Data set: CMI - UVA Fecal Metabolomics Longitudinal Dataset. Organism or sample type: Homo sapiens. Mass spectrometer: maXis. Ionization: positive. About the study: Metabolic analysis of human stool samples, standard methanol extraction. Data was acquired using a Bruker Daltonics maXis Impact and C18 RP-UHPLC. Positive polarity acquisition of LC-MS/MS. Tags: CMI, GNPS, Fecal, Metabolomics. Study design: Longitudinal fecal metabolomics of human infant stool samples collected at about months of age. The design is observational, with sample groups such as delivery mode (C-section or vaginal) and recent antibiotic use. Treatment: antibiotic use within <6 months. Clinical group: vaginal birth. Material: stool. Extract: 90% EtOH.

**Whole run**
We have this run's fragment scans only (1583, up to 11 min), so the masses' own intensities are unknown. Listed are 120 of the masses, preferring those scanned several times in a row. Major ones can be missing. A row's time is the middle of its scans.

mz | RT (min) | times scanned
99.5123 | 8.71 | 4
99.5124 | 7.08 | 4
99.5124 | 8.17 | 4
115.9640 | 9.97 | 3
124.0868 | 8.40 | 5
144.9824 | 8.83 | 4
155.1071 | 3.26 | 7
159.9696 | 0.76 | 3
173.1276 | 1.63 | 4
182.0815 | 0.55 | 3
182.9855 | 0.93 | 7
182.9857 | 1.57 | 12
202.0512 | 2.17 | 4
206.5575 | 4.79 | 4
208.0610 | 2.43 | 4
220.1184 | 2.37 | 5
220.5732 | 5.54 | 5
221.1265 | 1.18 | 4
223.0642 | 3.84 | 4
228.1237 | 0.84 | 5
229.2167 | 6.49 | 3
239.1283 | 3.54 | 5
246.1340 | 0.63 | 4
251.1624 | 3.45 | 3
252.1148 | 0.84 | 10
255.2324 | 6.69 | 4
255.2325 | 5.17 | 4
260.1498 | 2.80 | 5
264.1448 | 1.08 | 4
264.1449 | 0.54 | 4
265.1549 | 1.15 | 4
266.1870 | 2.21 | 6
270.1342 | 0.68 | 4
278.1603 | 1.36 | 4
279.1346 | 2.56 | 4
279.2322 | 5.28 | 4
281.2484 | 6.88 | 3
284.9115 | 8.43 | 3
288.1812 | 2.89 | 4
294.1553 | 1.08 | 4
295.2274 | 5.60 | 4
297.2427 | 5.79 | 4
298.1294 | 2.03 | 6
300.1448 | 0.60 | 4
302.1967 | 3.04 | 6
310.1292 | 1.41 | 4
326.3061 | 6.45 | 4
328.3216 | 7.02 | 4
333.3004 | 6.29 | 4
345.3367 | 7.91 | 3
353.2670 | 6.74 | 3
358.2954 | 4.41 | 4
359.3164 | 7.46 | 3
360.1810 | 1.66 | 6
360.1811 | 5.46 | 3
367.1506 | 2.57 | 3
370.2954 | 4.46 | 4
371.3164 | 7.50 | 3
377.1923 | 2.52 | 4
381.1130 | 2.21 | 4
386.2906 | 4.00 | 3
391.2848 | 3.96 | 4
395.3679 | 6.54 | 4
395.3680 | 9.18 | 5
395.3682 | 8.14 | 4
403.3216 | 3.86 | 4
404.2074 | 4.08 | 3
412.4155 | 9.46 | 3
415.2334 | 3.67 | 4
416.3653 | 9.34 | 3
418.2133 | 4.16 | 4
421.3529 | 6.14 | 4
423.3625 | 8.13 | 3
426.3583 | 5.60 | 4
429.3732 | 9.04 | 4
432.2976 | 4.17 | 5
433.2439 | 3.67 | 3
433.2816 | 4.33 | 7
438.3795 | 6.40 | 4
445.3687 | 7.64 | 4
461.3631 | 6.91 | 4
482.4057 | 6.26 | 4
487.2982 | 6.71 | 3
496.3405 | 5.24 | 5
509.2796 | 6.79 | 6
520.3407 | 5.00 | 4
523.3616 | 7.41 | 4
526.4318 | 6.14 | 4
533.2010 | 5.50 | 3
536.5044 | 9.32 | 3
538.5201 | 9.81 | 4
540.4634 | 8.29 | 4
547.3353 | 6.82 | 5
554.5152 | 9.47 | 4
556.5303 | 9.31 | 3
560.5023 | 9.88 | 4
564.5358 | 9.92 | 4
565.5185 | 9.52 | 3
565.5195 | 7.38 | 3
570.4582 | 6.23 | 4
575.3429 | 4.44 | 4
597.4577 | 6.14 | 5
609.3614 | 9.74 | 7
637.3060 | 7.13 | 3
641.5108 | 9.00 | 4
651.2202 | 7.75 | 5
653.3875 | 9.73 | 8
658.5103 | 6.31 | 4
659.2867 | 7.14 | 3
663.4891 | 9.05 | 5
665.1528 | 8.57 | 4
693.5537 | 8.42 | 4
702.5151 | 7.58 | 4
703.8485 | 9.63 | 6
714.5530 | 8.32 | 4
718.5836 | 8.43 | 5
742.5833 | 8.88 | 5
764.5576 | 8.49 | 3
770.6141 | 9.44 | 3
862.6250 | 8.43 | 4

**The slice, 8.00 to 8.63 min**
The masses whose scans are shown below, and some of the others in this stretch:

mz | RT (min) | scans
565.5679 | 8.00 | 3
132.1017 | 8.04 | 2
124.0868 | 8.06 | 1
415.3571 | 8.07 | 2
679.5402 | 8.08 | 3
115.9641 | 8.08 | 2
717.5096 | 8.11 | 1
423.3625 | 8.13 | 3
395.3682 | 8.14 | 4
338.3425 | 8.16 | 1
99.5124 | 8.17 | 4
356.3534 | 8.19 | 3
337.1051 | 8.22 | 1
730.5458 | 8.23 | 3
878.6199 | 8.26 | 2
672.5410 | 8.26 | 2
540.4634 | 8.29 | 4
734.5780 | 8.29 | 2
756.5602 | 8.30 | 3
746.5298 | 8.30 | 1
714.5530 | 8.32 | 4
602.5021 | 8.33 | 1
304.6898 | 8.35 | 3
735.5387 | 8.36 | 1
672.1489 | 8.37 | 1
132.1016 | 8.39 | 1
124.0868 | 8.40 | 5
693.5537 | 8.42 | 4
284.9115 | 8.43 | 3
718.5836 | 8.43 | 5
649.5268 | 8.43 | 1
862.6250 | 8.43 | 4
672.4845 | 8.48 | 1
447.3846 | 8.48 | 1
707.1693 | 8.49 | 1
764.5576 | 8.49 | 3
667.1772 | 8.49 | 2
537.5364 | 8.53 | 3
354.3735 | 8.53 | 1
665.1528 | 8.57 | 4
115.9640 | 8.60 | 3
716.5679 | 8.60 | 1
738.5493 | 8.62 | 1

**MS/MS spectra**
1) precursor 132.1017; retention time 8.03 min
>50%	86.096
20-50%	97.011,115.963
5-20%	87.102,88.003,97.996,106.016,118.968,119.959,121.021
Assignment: Tentatively Leucine, CC(C)CC(N)C(=O)O or a related isomer (C6H13NO2, [M+H]+). Confidence 0.52. Class: Carboxylic acids and derivatives.
Peaks:
  86.096 C5H12N+ (CH2O2 lost)

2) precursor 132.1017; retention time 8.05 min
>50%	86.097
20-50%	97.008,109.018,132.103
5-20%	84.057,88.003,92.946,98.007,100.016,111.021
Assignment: Composition C6H14NO2+; not identified further. This scan alone may not settle the call.

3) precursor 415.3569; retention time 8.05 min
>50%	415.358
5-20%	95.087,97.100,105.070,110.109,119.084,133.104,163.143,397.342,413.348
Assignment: Composition C28H47O2+; not identified further. This scan alone may not settle the call.

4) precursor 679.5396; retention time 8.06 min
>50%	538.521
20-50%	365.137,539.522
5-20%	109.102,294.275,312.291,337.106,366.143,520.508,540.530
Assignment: Best ion formula, uncertain: C36H76N2O7P+. Confidence 0.61.
Peaks:
  538.521 C34H68NO3+
  520.508 C34H66NO2+

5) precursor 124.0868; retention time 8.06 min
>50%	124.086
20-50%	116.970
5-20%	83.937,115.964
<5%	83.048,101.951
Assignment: Best ion formula, uncertain: C6H10N3+.

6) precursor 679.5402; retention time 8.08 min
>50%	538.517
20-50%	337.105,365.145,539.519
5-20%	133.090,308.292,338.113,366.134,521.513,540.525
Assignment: Best ion formula, uncertain: C36H76N2O7P+.

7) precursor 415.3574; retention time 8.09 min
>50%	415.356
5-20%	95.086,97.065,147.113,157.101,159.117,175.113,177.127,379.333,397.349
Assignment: Composition C28H47O2+; not identified further.

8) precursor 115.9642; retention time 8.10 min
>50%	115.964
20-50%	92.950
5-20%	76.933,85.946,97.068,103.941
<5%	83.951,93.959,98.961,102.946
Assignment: Likely inorganic or metal-containing ion. This scan alone may not settle the call. Confidence 0.78.

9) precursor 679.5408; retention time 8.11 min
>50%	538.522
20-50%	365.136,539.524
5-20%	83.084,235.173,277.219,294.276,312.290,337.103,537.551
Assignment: A weak lead: PE-Cer 34:0;O3, C36H75N2O7P, [M+H]+. Confidence 0.58.
Peaks:
  538.522 C34H68NO3+
  312.290 C19H38NO2+

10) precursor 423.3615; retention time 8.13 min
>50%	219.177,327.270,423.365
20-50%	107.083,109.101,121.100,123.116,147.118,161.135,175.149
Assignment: Best ion formula, uncertain: C30H47O+. Confidence 0.59.
Peaks:
  423.365 C30H47O+ (precursor)
  327.270 C23H35O+ (C7H12 lost)
  175.149 C13H19+
  147.118 C11H15+
  123.116 C9H15+
  121.100 C9H13+
  109.101 C8H13+

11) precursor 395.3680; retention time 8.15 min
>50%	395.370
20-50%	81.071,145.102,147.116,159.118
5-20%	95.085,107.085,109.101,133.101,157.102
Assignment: Best ion formula, uncertain: C29H47+. Confidence 0.88. Class: Steroids and steroid derivatives.
Peaks:
  395.370 C29H47+ (precursor)
  159.118 C12H15+
  157.102 C12H13+
  145.102 C11H13+
  133.101 C10H13+
  109.101 C8H13+
  107.085 C8H11+
  95.085 C7H11+
  81.071 C6H9+
Ranked candidates:
  Ikshusterol, CCC(CCC(C)C1CCC2C3C(O)C=C4CC(O)CCC4(C)C3CCC12C)C(C)C as [M+H-2H2O]+: 0.19
  Stigmast-4-ene-3,6-diol, CCC(CCC(C)C1CCC2C3CC(O)C4=CC(O)CCC4(C)C3CCC12C)C(C)C as [M+H-2H2O]+: 0.04
  CCC(CCC(C)C1CCC2C3C=CC4=CC=CCC4(C)C3CCC12C)C(C)C as [M+H]+: 0.04
  not listed: 0.73

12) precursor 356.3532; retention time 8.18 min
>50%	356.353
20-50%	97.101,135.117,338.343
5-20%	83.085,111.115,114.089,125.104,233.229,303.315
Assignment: Composition C22H46NO2+; not identified further.

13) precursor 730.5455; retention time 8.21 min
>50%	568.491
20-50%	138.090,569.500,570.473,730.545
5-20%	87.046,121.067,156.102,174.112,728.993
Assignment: Best ion formula, uncertain: C40H76NO10+. This scan alone may not settle the call.

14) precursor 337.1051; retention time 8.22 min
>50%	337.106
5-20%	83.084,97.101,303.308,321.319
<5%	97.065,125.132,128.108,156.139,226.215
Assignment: Best ion formula, uncertain: C18H18NaO5+. This scan alone may not settle the call.

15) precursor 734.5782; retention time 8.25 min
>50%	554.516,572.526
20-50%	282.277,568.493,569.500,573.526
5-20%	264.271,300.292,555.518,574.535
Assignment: Likely formula C40H79NO10 ([M+H]+, ion C40H80NO10+). Confidence 0.98. Class: Sphingolipids.
Peaks:
  574.535 C38H70O3+•
  573.526 C38H69O3+
  572.526 C34H70NO5+
  568.493 C34H66NO5+
  554.516 C34H68NO4+

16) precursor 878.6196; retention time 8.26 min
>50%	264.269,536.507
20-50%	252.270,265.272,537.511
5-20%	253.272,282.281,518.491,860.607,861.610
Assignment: A weak lead: Hex2Cer 34:1;O3, C46H87NO14, [M+H]+. Confidence 0.88.
Peaks:
  860.607 C46H86NO13+ (H2O lost)
  264.269 C18H34N+
  252.270 C17H34N+

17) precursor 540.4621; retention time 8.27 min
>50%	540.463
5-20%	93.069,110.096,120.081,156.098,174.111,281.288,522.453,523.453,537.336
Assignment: Best ion formula, uncertain: C32H62NO5+.

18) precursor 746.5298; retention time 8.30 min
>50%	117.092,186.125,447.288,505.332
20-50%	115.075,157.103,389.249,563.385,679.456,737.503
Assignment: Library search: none. Formula: undetermined.

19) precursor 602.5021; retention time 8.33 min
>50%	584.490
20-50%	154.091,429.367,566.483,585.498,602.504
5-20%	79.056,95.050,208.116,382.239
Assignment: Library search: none. Formula: undetermined. Mass differences fit H2O to 584.490.

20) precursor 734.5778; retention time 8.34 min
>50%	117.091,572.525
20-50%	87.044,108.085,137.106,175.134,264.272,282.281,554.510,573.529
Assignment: Best ion formula, uncertain: C40H80NO10+. This scan alone may not settle the call. Confidence 0.78.
Peaks:
  572.525 C34H70NO5+
  175.134 C9H19O3+
  117.091 C6H13O2+
  87.044 C4H7O2+

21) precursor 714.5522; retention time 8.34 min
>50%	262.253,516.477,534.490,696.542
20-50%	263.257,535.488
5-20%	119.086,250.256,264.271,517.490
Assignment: A weak lead: HexCer 34:2;O3, C40H75NO9, [M+H]+. Confidence 0.57.
Peaks:
  696.542 C40H74NO8+ (H2O lost)
  535.488 C38H63O+
  534.490 C34H64NO3+
  516.477 C34H62NO2+
  262.253 C18H32N+
  119.086 C9H11+

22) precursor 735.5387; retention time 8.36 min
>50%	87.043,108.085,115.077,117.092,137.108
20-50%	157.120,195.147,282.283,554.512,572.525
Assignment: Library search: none. Formula: undetermined. By mass alone: 137.108 C8H13N2+.

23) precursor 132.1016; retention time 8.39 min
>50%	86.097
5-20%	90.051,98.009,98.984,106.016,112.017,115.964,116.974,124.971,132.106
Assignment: Likely formula C6H13NO2 ([M+H]+, ion C6H14NO2+). Confidence 0.88. Class: Carboxylic acids and derivatives. This scan alone may not settle the call.
Peaks:
  86.097 C5H12N+ (CH2O2 lost)
Ranked candidates for C6H13NO2 [M+H]+:
  Leucine, CC(C)CC(N)C(=O)O: 0.43
  Isoleucine, CCC(C)C(N)C(=O)O: 0.06
  not listed: 0.51

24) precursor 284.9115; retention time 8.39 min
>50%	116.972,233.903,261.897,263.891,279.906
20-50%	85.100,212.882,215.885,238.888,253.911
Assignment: Likely inorganic or metal-containing ion. Confidence 0.65.

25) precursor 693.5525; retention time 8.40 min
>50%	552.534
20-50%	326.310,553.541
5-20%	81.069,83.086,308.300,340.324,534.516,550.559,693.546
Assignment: Probably PE-Cer 35:0;O3, C37H77N2O7P, as [M+H]+. Confidence 0.83.
Peaks:
  552.534 C35H70NO3+
  83.086 C6H11+
  81.069 C6H9+

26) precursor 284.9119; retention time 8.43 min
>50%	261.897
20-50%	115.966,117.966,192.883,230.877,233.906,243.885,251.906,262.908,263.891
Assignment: Likely inorganic or metal-containing ion. Confidence 0.65.

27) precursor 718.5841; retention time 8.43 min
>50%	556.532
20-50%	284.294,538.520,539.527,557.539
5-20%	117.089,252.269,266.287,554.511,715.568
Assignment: Probably HexCer 34:0;O3, C40H79NO9, as [M+H]+. Confidence 0.75.
Peaks:
  556.532 C34H70NO4+
  538.520 C34H68NO3+
  252.269 C17H34N+

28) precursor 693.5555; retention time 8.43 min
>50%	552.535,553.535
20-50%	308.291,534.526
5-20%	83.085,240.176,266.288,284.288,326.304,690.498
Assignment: A weak lead: PE-Cer 35:0;O3, C37H77N2O7P, [M+H]+. Confidence 0.58.
Peaks:
  552.535 C35H70NO3+
  534.526 C35H68NO2+
  240.176 C17H22N+
  83.085 C6H11+

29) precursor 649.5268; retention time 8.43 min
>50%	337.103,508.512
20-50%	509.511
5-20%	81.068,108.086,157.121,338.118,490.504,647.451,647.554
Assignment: Best ion formula, uncertain: C35H74N2O6P+. This scan alone may not settle the call.

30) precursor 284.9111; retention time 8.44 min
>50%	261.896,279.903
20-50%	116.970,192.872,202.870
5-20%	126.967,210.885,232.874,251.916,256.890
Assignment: Likely inorganic or metal-containing ion. Confidence 0.65.

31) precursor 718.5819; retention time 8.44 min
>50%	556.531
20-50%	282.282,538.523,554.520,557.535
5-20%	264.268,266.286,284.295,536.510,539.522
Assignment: Best ion formula, uncertain: C40H80NO9+.

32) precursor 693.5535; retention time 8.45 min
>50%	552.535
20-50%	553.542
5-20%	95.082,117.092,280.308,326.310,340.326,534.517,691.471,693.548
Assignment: Probably PE-Cer 35:0;O3, C37H77N2O7P, as [M+H]+. This scan alone may not settle the call. Confidence 0.83.
Peaks:
  693.548 C37H78N2O7P+ (precursor)
  552.535 C35H70NO3+
  117.092 C6H13O2+

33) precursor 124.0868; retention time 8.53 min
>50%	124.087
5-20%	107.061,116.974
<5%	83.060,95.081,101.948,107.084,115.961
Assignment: Composition C6H10N3+; not identified further. This scan alone may not settle the call.

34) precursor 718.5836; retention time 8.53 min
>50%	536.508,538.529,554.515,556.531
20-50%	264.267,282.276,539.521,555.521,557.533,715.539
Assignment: Probably HexCer 34:0;O3, C40H79NO9, as [M+H]+.

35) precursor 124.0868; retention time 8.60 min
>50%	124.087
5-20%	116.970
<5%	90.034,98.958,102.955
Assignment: Best ion formula, uncertain: C6H10N3+.

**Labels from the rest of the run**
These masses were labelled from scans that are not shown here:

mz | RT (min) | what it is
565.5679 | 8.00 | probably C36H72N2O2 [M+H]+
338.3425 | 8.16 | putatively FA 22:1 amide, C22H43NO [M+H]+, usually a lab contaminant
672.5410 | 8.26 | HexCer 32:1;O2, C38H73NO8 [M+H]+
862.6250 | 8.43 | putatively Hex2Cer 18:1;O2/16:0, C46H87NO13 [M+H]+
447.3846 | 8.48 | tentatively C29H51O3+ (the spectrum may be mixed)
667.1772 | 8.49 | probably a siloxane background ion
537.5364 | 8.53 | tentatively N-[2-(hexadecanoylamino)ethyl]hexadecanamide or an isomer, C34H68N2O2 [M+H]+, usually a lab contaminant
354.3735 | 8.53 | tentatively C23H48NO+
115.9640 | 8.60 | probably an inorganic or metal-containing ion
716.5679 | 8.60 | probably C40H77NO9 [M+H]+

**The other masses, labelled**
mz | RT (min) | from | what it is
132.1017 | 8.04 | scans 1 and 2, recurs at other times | tentatively Leucine or an isomer, C6H13NO2 [M+H]+ (perhaps background, or a peak's tail)
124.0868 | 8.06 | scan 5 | tentatively C6H10N3+
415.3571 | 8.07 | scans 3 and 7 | probably C28H47O2+
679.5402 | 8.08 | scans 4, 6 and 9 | tentatively PE-Cer 34:0;O3, C36H75N2O7P [M+H]+
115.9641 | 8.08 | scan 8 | probably an inorganic or metal-containing ion
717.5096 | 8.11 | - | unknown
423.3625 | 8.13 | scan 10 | tentatively C30H47O+
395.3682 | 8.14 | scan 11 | tentatively C29H47+
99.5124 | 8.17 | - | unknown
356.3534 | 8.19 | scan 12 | probably C22H46NO2+
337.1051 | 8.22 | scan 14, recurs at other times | tentatively C18H18NaO5+ (perhaps background, or a peak's tail)
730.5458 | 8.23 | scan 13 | tentatively C40H76NO10+
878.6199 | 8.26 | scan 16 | tentatively Hex2Cer 34:1;O3, C46H87NO14 [M+H]+
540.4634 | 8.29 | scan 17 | tentatively C32H62NO5+
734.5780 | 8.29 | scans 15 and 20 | probably C40H79NO10 [M+H]+
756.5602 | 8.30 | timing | probably [M+Na]+ of the molecule that gives 734.5780 (C40H79NO10)
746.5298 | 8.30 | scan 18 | unknown
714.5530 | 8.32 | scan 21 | tentatively HexCer 34:2;O3, C40H75NO9 [M+H]+
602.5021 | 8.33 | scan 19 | unknown
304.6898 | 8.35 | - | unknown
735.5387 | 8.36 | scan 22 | unknown
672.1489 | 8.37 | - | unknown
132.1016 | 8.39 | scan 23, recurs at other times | probably C6H13NO2 [M+H]+ (perhaps background, or a peak's tail)
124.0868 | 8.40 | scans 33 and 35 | probably C6H10N3+
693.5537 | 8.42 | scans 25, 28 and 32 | likely PE-Cer 35:0;O3, C37H77N2O7P [M+H]+
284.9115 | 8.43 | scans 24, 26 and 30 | probably an inorganic or metal-containing ion
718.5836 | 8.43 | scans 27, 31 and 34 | likely HexCer 34:0;O3, C40H79NO9 [M+H]+
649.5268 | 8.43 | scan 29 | tentatively C35H74N2O6P+
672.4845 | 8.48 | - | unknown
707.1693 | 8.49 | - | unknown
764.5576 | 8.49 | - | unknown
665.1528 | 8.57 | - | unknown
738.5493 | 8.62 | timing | probably [M+Na]+ of the molecule that gives 716.5679 (C40H77NO9)

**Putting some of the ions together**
- At 8.29 min, 2 masses probably come from one molecule, C40H79NO10: 734.5780 [M+H]+ and 756.5602 [M+Na]+.
- At 8.60 min, 2 masses probably come from one molecule, C40H77NO9: 716.5679 [M+H]+ and 738.5493 [M+Na]+.